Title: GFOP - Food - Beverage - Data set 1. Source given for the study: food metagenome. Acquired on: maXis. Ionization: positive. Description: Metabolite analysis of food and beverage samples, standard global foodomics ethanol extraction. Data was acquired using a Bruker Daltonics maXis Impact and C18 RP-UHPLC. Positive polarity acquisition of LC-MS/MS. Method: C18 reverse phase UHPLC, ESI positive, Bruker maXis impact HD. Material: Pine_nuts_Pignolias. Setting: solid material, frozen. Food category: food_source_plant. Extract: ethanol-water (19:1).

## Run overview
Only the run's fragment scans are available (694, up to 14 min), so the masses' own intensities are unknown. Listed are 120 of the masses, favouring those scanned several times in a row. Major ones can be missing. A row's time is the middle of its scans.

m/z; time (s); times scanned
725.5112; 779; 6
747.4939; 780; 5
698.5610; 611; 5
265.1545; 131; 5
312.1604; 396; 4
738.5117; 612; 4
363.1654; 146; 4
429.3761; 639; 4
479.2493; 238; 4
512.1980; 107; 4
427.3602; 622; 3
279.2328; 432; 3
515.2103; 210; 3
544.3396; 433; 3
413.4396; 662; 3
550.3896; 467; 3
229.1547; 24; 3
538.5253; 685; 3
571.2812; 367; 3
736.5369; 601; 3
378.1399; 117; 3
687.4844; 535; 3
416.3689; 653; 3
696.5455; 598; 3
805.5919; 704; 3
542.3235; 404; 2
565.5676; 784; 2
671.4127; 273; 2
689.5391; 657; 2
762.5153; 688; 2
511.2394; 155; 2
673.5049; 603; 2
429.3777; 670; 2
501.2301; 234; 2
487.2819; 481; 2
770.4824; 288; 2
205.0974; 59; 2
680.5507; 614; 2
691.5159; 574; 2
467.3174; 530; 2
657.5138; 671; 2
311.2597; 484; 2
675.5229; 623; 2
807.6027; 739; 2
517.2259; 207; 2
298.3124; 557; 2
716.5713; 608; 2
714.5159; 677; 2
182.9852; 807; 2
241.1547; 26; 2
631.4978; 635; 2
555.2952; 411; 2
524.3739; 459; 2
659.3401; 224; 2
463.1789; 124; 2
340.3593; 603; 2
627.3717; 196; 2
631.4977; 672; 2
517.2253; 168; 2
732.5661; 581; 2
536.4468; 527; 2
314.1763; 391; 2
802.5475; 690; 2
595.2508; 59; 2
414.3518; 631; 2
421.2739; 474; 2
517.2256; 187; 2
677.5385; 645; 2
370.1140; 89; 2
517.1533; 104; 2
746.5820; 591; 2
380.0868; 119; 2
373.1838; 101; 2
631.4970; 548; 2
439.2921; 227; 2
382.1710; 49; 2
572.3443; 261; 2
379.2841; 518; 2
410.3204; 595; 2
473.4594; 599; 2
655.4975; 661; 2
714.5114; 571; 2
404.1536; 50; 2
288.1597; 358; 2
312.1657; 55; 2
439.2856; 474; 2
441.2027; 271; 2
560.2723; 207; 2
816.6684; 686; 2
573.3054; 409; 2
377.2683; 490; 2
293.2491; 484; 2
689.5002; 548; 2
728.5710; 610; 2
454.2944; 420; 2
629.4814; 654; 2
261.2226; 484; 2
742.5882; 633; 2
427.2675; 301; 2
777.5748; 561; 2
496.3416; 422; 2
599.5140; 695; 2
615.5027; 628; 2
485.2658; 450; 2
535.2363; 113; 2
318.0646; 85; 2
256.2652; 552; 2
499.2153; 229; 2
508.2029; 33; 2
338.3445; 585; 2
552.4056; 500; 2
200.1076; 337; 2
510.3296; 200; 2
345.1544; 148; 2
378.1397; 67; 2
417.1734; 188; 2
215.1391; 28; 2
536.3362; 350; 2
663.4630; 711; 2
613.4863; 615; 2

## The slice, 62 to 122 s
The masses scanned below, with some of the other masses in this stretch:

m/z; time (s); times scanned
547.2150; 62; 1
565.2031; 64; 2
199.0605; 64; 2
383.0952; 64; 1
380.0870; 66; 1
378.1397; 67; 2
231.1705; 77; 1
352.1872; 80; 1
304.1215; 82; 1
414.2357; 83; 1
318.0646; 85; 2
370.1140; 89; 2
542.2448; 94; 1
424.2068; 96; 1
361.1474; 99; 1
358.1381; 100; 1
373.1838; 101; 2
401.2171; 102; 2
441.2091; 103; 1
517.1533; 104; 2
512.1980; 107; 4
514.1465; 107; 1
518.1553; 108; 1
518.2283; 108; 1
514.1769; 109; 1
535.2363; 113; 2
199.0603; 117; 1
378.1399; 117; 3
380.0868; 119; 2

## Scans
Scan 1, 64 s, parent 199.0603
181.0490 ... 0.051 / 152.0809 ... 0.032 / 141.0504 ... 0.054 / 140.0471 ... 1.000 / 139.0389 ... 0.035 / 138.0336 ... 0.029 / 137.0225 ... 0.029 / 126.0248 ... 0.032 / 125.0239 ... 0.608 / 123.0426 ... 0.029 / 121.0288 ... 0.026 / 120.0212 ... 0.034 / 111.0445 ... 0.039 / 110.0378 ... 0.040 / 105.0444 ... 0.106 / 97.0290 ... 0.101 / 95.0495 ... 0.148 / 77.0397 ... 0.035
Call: Putatively Syringic acid (C9H10O5, [M+H]+): COc1cc(C(=O)O)cc(OC)c1O.
Annotated peaks: m/z 77.0397 C6H5+ phenyl | m/z 95.0495 C6H7O+ | m/z 97.0290 C5H5O2+ | m/z 111.0445 C6H7O2+ | m/z 121.0288 C7H5O2+ | m/z 125.0239 C6H5O3+ | m/z 140.0471 C7H8O3+• | m/z 181.0490 C9H9O4+

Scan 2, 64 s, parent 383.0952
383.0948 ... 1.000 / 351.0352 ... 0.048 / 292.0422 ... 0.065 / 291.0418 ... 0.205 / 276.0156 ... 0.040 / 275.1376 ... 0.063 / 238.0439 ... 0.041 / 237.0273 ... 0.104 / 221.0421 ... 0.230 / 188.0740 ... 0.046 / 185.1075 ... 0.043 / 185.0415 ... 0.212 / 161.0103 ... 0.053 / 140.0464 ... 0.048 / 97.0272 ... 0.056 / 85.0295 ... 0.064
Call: Tentative composition C15H20NaO10+. (p = 0.77).
Annotated peaks: m/z 85.0295 C4H5O2+ | m/z 97.0272 C3H6NaO2+ | m/z 140.0464 C7H8O3+• | m/z 185.0415 C6H10NaO5+ | m/z 221.0421 C9H10NaO5+ | m/z 238.0439 C9H11NaO6+• | m/z 383.0948 C15H20NaO10+ (precursor)

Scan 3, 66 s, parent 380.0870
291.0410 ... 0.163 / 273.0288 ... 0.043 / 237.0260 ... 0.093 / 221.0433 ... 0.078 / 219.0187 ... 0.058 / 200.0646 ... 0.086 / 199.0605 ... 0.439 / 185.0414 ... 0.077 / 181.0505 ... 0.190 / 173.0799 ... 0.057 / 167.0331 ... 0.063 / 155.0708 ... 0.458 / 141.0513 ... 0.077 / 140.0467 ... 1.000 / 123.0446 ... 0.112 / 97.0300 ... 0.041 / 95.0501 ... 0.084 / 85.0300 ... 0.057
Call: Small ions: 95.0501 C6H7O+. Formula candidates: C15H20NNaO7P+ 0.16.

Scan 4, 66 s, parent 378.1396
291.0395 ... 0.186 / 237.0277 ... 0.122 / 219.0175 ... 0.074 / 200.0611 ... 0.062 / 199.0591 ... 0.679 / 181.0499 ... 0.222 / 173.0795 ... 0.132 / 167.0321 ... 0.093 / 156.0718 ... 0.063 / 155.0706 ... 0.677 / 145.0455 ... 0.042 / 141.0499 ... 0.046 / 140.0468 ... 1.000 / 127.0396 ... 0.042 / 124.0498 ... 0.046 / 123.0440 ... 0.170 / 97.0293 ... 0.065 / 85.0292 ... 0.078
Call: Small ions: 97.0293 C5H5O2+, 85.0292 C4H5O2+.

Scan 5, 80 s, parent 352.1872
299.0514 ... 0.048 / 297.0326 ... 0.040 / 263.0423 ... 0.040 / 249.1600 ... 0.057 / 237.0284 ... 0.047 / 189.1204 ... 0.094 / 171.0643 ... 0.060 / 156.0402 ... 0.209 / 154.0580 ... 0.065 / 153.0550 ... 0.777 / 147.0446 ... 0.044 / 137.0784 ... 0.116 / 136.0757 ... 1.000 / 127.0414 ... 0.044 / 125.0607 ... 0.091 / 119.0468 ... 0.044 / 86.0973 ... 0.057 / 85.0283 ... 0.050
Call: C17H26N3O5+; most likely C17H25N3O5 as [M+H]+. No structure assigned. (p = 0.86).
Structure candidates for C17H25N3O5 [M+H]+, most likely first: Tyr-Leu-Gly, CC(C)CC(NC(=O)C(N)Cc1ccc(O)cc1)C(=O)NCC(=O)O 0.24 | Tyr-Gly-Ile, CCC(C)C(NC(=O)CNC(=O)C(N)Cc1ccc(O)cc1)C(=O)O 0.12 | Tyr-Ile-Gly, CCC(C)C(NC(=O)C(N)Cc1ccc(O)cc1)C(=O)NCC(=O)O 0.09 | Tyr-Gly-Leu, CC(C)CC(NC(=O)CNC(=O)C(N)Cc1ccc(O)cc1)C(=O)O 0.08 | Leu-Tyr-Gly, CC(C)CC(N)C(=O)NC(Cc1ccc(O)cc1)C(=O)NCC(=O)O 0.08 | something else 0.39
Annotated peaks: m/z 85.0283 C4H5O2+ | m/z 86.0973 C5H12N+ | m/z 125.0607 C7H9O2+ | m/z 136.0757 C8H10NO+ | m/z 147.0446 C9H7O2+ | m/z 153.0550 C8H9O3+ | m/z 156.0402 C5H6N3O3+ | m/z 249.1600 C14H21N2O2+

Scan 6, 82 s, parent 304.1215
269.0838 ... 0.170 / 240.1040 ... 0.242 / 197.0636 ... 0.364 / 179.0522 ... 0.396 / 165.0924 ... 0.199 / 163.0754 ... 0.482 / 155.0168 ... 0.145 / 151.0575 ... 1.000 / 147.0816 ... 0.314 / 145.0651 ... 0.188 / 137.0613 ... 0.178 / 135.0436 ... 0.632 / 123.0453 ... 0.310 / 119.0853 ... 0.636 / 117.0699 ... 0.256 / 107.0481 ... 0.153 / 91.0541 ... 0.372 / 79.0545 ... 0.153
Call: Ion formula C13H22NO5S+; adduct and structure open. (p = 0.96).
Annotated peaks: m/z 79.0545 C6H7+ | m/z 91.0541 C7H7+ | m/z 117.0699 C9H9+ | m/z 119.0853 C9H11+ | m/z 123.0453 C7H7O2+ | m/z 135.0436 C8H7O2+ | m/z 137.0613 C8H9O2+ | m/z 145.0651 C10H9O+ | m/z 147.0816 C10H11O+ | m/z 151.0575 C9H11S+ | m/z 155.0168 C7H7O2S+ | m/z 163.0754 C10H11O2+ | m/z 165.0924 C10H13O2+ | m/z 179.0522 C10H11OS+ | m/z 197.0636 C10H13O2S+ | m/z 269.0838 C13H17O4S+

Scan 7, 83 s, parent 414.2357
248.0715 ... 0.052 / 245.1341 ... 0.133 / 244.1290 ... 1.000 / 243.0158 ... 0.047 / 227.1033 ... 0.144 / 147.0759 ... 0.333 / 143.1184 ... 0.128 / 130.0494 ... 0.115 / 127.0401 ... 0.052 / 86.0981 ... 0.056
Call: C18H32N5O6+; most likely C18H31N5O6 as [M+H]+. No structure assigned. (p = 0.99).
Structure candidates for C18H31N5O6 [M+H]+, most likely first: CCC(C)C(NC(=O)CN)C(=O)N1CCCC1C(=O)NC(CCC(N)=O)C(=O)O (in silico) 0.11 | CC(C)CC(NC(=O)CN)C(=O)N1CCCC1C(=O)NC(CCC(N)=O)C(=O)O (in silico) 0.05 | something else 0.84
Annotated peaks: m/z 127.0401 C6H7O3+ | m/z 130.0494 C5H8NO3+ | m/z 143.1184 C7H15N2O+ | m/z 147.0759 C5H11N2O3+ | m/z 227.1033 C10H15N2O4+ | m/z 244.1290 C10H18N3O4+

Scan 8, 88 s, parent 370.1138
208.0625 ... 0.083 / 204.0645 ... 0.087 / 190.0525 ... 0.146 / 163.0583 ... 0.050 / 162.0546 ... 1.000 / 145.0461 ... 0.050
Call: C16H20NO9+; most likely C16H19NO9 as [M+H]+. No structure assigned. (p = 0.96).
Annotated peaks: m/z 162.0546 C9H8NO2+ | m/z 208.0625 C10H10NO4+

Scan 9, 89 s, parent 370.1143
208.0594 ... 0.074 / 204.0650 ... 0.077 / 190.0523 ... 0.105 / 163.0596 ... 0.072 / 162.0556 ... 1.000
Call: Tentative composition C16H20NO9+. (p = 0.51).
Annotated peaks: m/z 162.0556 C9H8NO2+ | m/z 204.0650 C11H10NO3+ | m/z 208.0594 C10H10NO4+

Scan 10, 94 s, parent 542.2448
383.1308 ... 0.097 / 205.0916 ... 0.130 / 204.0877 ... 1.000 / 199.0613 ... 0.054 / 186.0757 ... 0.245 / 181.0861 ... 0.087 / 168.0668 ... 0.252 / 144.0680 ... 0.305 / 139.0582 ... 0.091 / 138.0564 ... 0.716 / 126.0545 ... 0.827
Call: C22H40NO14+; most likely C22H39NO14 as [M+H]+. No structure assigned. (p = 0.94).
Annotated peaks: m/z 126.0545 C6H8NO2+ | m/z 138.0564 C7H8NO2+ | m/z 168.0668 C8H10NO3+ | m/z 181.0861 C10H13O3+ | m/z 186.0757 C8H12NO4+ | m/z 199.0613 C9H11O5+ | m/z 204.0877 C8H14NO5+

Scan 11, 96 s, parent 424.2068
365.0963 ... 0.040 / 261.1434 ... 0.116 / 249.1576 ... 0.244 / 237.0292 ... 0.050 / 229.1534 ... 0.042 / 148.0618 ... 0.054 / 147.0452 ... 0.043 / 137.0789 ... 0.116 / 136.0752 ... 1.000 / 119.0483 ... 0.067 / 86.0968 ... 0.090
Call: C20H30N3O7+; most likely C20H29N3O7 as [M+H]+. No structure assigned. (p = 0.99).
Structure candidates for C20H29N3O7 [M+H]+, most likely first: Tyr-Leu-Glu, CC(C)CC(NC(=O)C(N)Cc1ccc(O)cc1)C(=O)NC(CCC(=O)O)C(=O)O 0.49 | Tyr-Ile-Glu, CCC(C)C(NC(=O)C(N)Cc1ccc(O)cc1)C(=O)NC(CCC(=O)O)C(=O)O 0.05 | something else 0.46
Annotated peaks: m/z 86.0968 C5H12N+ | m/z 136.0752 C8H10NO+ | m/z 147.0452 C9H7O2+ | m/z 148.0618 C5H10NO4+ | m/z 261.1434 C11H21N2O5+

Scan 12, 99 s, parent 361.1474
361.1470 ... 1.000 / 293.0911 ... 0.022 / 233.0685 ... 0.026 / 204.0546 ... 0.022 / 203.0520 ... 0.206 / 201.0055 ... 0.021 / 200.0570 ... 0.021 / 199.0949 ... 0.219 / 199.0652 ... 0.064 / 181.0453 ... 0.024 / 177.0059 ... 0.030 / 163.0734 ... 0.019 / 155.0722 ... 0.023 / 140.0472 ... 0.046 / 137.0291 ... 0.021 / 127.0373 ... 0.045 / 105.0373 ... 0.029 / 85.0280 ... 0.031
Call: Tentative composition C14H26NaO9+. (p = 0.68).
Annotated peaks: m/z 85.0280 C4H5O2+ | m/z 127.0373 C4H8NaO3+ | m/z 140.0472 C7H8O3+• | m/z 163.0734 C8H12NaO2+ | m/z 199.0949 C8H16NaO4+ | m/z 203.0520 C6H12NaO6+ | m/z 361.1470 C14H26NaO9+ (precursor)

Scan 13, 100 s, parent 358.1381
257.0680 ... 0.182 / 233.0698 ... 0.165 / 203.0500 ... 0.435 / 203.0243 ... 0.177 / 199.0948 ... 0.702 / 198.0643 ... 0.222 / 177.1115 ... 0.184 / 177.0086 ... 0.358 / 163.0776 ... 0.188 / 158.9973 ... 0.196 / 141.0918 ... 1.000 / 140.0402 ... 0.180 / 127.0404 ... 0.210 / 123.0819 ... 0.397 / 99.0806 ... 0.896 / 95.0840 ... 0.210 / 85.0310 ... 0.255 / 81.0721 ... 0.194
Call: Small ions: 123.0819 C8H11O+.

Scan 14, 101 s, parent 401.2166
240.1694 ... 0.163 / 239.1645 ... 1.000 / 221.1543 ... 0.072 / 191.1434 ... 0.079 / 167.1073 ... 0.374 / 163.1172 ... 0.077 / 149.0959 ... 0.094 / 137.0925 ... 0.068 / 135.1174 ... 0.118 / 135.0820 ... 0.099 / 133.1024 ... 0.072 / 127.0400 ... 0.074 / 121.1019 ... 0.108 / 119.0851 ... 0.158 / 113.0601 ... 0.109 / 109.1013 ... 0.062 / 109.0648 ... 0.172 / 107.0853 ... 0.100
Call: C20H33O8+; most likely C20H32O8 as [M+H]+. No structure assigned. (p = 0.91).
Annotated peaks: m/z 107.0853 C8H11+ | m/z 109.0648 C7H9O+ | m/z 109.1013 C8H13+ | m/z 113.0601 C6H9O2+ | m/z 119.0851 C9H11+ | m/z 121.1019 C9H13+ | m/z 127.0400 C6H7O3+ | m/z 133.1024 C10H13+ | m/z 135.0820 C9H11O+ | m/z 135.1174 C10H15+ | m/z 149.0959 C10H13O+ | m/z 167.1073 C10H15O2+ | m/z 191.1434 C13H19O+ | m/z 221.1543 C14H21O2+ | m/z 239.1645 C14H23O3+

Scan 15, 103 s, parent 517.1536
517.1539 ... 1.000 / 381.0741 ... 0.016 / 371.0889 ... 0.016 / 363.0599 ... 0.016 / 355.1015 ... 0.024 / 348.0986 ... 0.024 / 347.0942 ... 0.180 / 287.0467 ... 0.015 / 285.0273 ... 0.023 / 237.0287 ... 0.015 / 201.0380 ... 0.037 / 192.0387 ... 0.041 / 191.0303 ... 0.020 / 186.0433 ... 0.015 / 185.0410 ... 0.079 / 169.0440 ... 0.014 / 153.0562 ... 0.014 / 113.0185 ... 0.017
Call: C20H30NaO14+; most likely C20H30O14 as [M+Na]+. No structure assigned. This ion alone may not settle the call. (p = 0.89).
Annotated peaks: m/z 153.0562 C8H9O3+ | m/z 192.0387 C8H9NaO4+• | m/z 201.0380 C6H10NaO6+ | m/z 347.0942 C12H20NaO10+ | m/z 355.1015 C14H20NaO9+ | m/z 517.1539 C20H30NaO14+ (precursor)

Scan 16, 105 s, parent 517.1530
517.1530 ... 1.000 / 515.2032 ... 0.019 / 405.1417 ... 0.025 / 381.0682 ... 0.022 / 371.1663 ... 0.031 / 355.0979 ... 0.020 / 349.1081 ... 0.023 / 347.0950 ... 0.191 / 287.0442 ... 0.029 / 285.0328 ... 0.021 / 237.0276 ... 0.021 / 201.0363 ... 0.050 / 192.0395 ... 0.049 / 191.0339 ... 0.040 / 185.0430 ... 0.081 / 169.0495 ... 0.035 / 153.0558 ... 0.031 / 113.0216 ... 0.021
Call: C20H30NaO14+; most likely C20H30O14 as [M+Na]+. No structure assigned. (p = 0.88).
Annotated peaks: m/z 113.0216 C3H6NaO3+ | m/z 153.0558 C8H9O3+ | m/z 169.0495 C8H9O4+ | m/z 185.0430 C6H10NaO5+ | m/z 191.0339 C10H7O4+ | m/z 192.0395 C8H9NaO4+• | m/z 201.0363 C6H10NaO6+ | m/z 347.0950 C12H20NaO10+ | m/z 371.1663 C16H28NaO8+ | m/z 381.0682 C13H17O13+ | m/z 405.1417 C17H25O11+ | m/z 517.1530 C20H30NaO14+ (precursor)

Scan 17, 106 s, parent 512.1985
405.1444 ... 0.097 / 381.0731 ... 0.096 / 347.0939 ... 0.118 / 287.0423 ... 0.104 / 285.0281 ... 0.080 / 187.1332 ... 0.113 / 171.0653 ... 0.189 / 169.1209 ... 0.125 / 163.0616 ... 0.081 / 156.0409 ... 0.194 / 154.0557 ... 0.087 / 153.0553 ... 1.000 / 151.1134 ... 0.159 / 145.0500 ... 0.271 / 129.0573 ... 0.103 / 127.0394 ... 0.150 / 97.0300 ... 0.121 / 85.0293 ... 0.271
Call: Appears at about the same time as scan 15, and the two masses fit one molecule, C20H30O14, as [M+Na]+ there and [M+NH4]+ here. So this ion is probably C20H34NO14+.
Annotated peaks: m/z 85.0293 C4H5O2+ | m/z 127.0394 C6H7O3+ | m/z 145.0500 C6H9O4+ | m/z 151.1134 C10H15O+ | m/z 153.0553 C8H9O3+ | m/z 156.0409 C7H8O4+• | m/z 163.0616 C6H11O5+ | m/z 171.0653 C8H11O4+ | m/z 187.1332 C10H19O3+

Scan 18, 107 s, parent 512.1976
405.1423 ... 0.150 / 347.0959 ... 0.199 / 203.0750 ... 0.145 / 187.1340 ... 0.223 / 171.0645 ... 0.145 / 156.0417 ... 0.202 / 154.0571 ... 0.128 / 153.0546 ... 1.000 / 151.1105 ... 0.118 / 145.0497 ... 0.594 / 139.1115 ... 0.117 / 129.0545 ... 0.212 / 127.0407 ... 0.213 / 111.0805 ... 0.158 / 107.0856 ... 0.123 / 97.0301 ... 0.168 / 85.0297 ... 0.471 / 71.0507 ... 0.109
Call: Comes out with scan 15, and together they fit one molecule, C20H30O14, as [M+Na]+ there and [M+NH4]+ here. So this ion is probably C20H34NO14+.
Annotated peaks: m/z 85.0297 C4H5O2+ | m/z 107.0856 C8H11+ | m/z 111.0805 C7H11O+ | m/z 129.0545 C6H9O3+ | m/z 139.1115 C9H15O+ | m/z 145.0497 C6H9O4+ | m/z 153.0546 C8H9O3+ | m/z 156.0417 C7H8O4+• | m/z 171.0645 C8H11O4+ | m/z 187.1340 C10H19O3+ | m/z 203.0750 C15H9N+• | m/z 347.0959 C14H19O10+ | m/z 405.1423 C17H25O11+

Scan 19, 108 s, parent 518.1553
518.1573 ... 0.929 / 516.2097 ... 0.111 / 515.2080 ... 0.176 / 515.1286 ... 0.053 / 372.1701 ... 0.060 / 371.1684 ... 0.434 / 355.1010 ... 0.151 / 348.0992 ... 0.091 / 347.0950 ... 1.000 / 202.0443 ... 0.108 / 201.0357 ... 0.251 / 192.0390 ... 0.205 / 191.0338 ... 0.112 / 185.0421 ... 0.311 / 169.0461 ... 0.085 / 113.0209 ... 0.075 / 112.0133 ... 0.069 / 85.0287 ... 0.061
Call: C20H30NaO14+; most likely C20H30O14 as [M+Na]+. No structure assigned. The selected precursor is its M+1 isotope peak. (p = 0.82)

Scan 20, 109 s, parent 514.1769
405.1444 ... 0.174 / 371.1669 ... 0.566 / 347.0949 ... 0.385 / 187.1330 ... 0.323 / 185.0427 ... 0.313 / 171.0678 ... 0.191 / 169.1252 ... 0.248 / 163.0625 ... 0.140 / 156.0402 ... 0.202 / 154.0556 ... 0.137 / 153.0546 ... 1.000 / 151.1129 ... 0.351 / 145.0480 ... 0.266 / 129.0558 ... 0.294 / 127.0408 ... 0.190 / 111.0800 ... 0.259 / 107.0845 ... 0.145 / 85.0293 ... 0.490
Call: Formula C18H26F3N5O9 ([M+H]+), rings plus double bonds: 7. No structure assigned.
Annotated peaks: m/z 85.0293 C4H5O2+ | m/z 111.0800 C7H11O+ | m/z 129.0558 C6H9O3+ | m/z 145.0480 C4H8F3O2+ | m/z 153.0546 C8H9O3+ | m/z 156.0402 C5H6N3O3+ | m/z 169.1252 C5H15F2N4+ | m/z 187.1330 C10H19O3+

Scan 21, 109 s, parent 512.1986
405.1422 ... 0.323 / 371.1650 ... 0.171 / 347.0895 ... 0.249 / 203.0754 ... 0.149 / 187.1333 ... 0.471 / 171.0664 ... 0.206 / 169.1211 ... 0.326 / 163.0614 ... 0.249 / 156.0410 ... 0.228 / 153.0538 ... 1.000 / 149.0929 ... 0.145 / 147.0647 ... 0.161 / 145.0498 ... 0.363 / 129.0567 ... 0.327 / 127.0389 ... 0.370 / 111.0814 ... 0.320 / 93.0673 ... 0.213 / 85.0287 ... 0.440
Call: Appears at about the same time as scan 15, and the two masses fit one molecule, C20H30O14, as [M+Na]+ there and [M+NH4]+ here. Without that clue: Small ions: 111.0814 C7H11O+, 85.0287 C4H5O2+.

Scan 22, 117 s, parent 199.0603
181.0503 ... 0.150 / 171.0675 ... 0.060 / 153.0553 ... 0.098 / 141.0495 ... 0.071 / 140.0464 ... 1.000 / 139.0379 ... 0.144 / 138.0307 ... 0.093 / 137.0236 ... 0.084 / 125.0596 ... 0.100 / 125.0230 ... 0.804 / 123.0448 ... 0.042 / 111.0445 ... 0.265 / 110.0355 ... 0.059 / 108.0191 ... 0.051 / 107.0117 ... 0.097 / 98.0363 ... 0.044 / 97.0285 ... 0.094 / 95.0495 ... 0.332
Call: Tentative: Syringic acid (C9H10O5, [M+H]+), COc1cc(C(=O)O)cc(OC)c1O, or a close isomer.
Annotated peaks: m/z 95.0495 C6H7O+ | m/z 97.0285 C5H5O2+ | m/z 111.0445 C6H7O2+ | m/z 123.0448 C7H7O2+ | m/z 125.0230 C6H5O3+ | m/z 140.0464 C7H8O3+• | m/z 181.0503 C9H9O4+

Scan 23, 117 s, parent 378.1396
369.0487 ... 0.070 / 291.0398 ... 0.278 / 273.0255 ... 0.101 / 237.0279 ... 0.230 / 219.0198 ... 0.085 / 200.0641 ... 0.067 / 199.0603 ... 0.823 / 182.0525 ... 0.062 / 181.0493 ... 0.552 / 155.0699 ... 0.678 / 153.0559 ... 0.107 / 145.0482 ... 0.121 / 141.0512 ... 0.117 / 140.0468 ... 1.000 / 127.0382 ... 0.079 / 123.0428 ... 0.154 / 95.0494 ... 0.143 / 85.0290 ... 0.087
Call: [M+NH4]+ of C15H20O10; probably Glucosyringic acid, COc1cc(C(=O)O)cc(OC)c1OC1OC(CO)C(O)C(O)C1O or a near isomer. (p = 0.90).
Structure candidates for C15H20O10 [M+NH4]+, most likely first: Glucosyringic acid, COc1cc(C(=O)O)cc(OC)c1OC1OC(CO)C(O)C(O)C1O 0.23 | Benzoic acid + 1O, 2MeO, O-Hex, COc1cc(C(=O)OC2OC(CO)C(O)C(O)C2O)cc(OC)c1O 0.12 | something else 0.65
Annotated peaks: m/z 85.0290 C4H5O2+ | m/z 95.0494 C6H7O+ | m/z 127.0382 C6H7O3+ | m/z 140.0468 C7H8O3+• | m/z 153.0559 C8H9O3+ | m/z 155.0699 C8H11O3+ | m/z 181.0493 C9H9O4+ | m/z 199.0603 C9H11O5+

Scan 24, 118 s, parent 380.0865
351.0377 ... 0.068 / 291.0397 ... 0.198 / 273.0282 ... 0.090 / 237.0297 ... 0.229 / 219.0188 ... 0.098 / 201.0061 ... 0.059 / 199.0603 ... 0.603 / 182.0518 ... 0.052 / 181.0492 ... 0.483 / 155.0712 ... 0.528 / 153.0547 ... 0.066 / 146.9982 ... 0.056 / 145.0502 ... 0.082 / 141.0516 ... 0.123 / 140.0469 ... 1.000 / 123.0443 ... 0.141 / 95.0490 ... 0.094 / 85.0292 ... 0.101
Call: Small ions: 85.0292 C4H5O2+. Formula candidates: C12H19N3O9P+ 0.13.

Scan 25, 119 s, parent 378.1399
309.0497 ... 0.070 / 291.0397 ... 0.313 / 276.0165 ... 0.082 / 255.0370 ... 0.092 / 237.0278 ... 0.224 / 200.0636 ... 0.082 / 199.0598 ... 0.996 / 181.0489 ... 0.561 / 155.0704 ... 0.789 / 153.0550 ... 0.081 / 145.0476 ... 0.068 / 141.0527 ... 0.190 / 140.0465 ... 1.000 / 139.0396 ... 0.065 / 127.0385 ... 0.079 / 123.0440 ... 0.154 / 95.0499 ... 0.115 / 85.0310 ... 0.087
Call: Glucosyringic acid, COc1cc(C(=O)O)cc(OC)c1OC1OC(CO)C(O)C(O)C1O or a close isomer (C15H20O10, [M+NH4]+). (p = 0.90).
Structure candidates for C15H20O10 [M+NH4]+, most likely first: Glucosyringic acid, COc1cc(C(=O)O)cc(OC)c1OC1OC(CO)C(O)C(O)C1O 0.23 | Benzoic acid + 1O, 2MeO, O-Hex, COc1cc(C(=O)OC2OC(CO)C(O)C(O)C2O)cc(OC)c1O 0.12 | something else 0.65
Annotated peaks: m/z 95.0499 C6H7O+ | m/z 123.0440 C7H7O2+ | m/z 127.0385 C6H7O3+ | m/z 139.0396 C7H7O3+ | m/z 140.0465 C7H8O3+• | m/z 153.0550 C8H9O3+ | m/z 155.0704 C8H11O3+ | m/z 181.0489 C9H9O4+ | m/z 199.0598 C9H11O5+ | m/z 255.0370 C7H11O10+

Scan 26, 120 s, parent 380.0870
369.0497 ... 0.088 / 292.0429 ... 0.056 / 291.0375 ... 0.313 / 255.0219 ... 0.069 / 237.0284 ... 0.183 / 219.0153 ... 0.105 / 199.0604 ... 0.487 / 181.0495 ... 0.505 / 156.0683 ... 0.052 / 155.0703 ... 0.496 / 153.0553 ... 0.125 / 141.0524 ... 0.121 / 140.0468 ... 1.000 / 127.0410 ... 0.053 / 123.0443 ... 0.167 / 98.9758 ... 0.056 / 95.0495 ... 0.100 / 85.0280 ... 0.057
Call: Formula candidates: C15H20NNaO7P+ 0.37.

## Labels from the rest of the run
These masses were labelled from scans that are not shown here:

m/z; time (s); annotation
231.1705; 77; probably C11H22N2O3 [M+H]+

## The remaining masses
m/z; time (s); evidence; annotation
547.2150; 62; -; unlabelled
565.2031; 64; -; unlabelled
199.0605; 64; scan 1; putatively Syringic acid, C9H10O5 [M+H]+
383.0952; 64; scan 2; tentatively C15H20NaO10+
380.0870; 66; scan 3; unlabelled
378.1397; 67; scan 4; unlabelled
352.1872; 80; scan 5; probably C17H25N3O5 [M+H]+
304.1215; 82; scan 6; C13H22NO5S+
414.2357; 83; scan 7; probably C18H31N5O6 [M+H]+
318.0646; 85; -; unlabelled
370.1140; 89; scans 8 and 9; probably C16H19NO9 [M+H]+
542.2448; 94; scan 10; probably C22H39NO14 [M+H]+
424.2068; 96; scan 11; probably C20H29N3O7 [M+H]+
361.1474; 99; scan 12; tentatively C14H26NaO9+
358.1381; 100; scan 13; unlabelled
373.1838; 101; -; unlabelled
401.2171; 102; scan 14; probably C20H32O8 [M+H]+
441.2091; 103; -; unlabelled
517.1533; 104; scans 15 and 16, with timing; probably [M+Na]+ of the molecule that gives 512.1980 (C20H30O14)
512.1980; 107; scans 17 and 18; probably C20H30O14 [M+NH4]+
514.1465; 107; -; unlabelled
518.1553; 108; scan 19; perhaps an isotope peak of C20H30NaO14+
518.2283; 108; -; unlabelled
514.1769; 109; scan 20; probably C18H26F3N5O9 [M+H]+
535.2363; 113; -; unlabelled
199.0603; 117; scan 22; tentatively Syringic acid or an isomer, C9H10O5 [M+H]+
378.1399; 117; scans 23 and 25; likely Glucosyringic acid or an isomer, C15H20O10 [M+NH4]+
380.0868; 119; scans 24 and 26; unlabelled

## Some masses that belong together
- At 107 s, 2 masses probably come from one molecule, C20H30O14: 512.1980 [M+NH4]+ and 517.1533 [M+Na]+.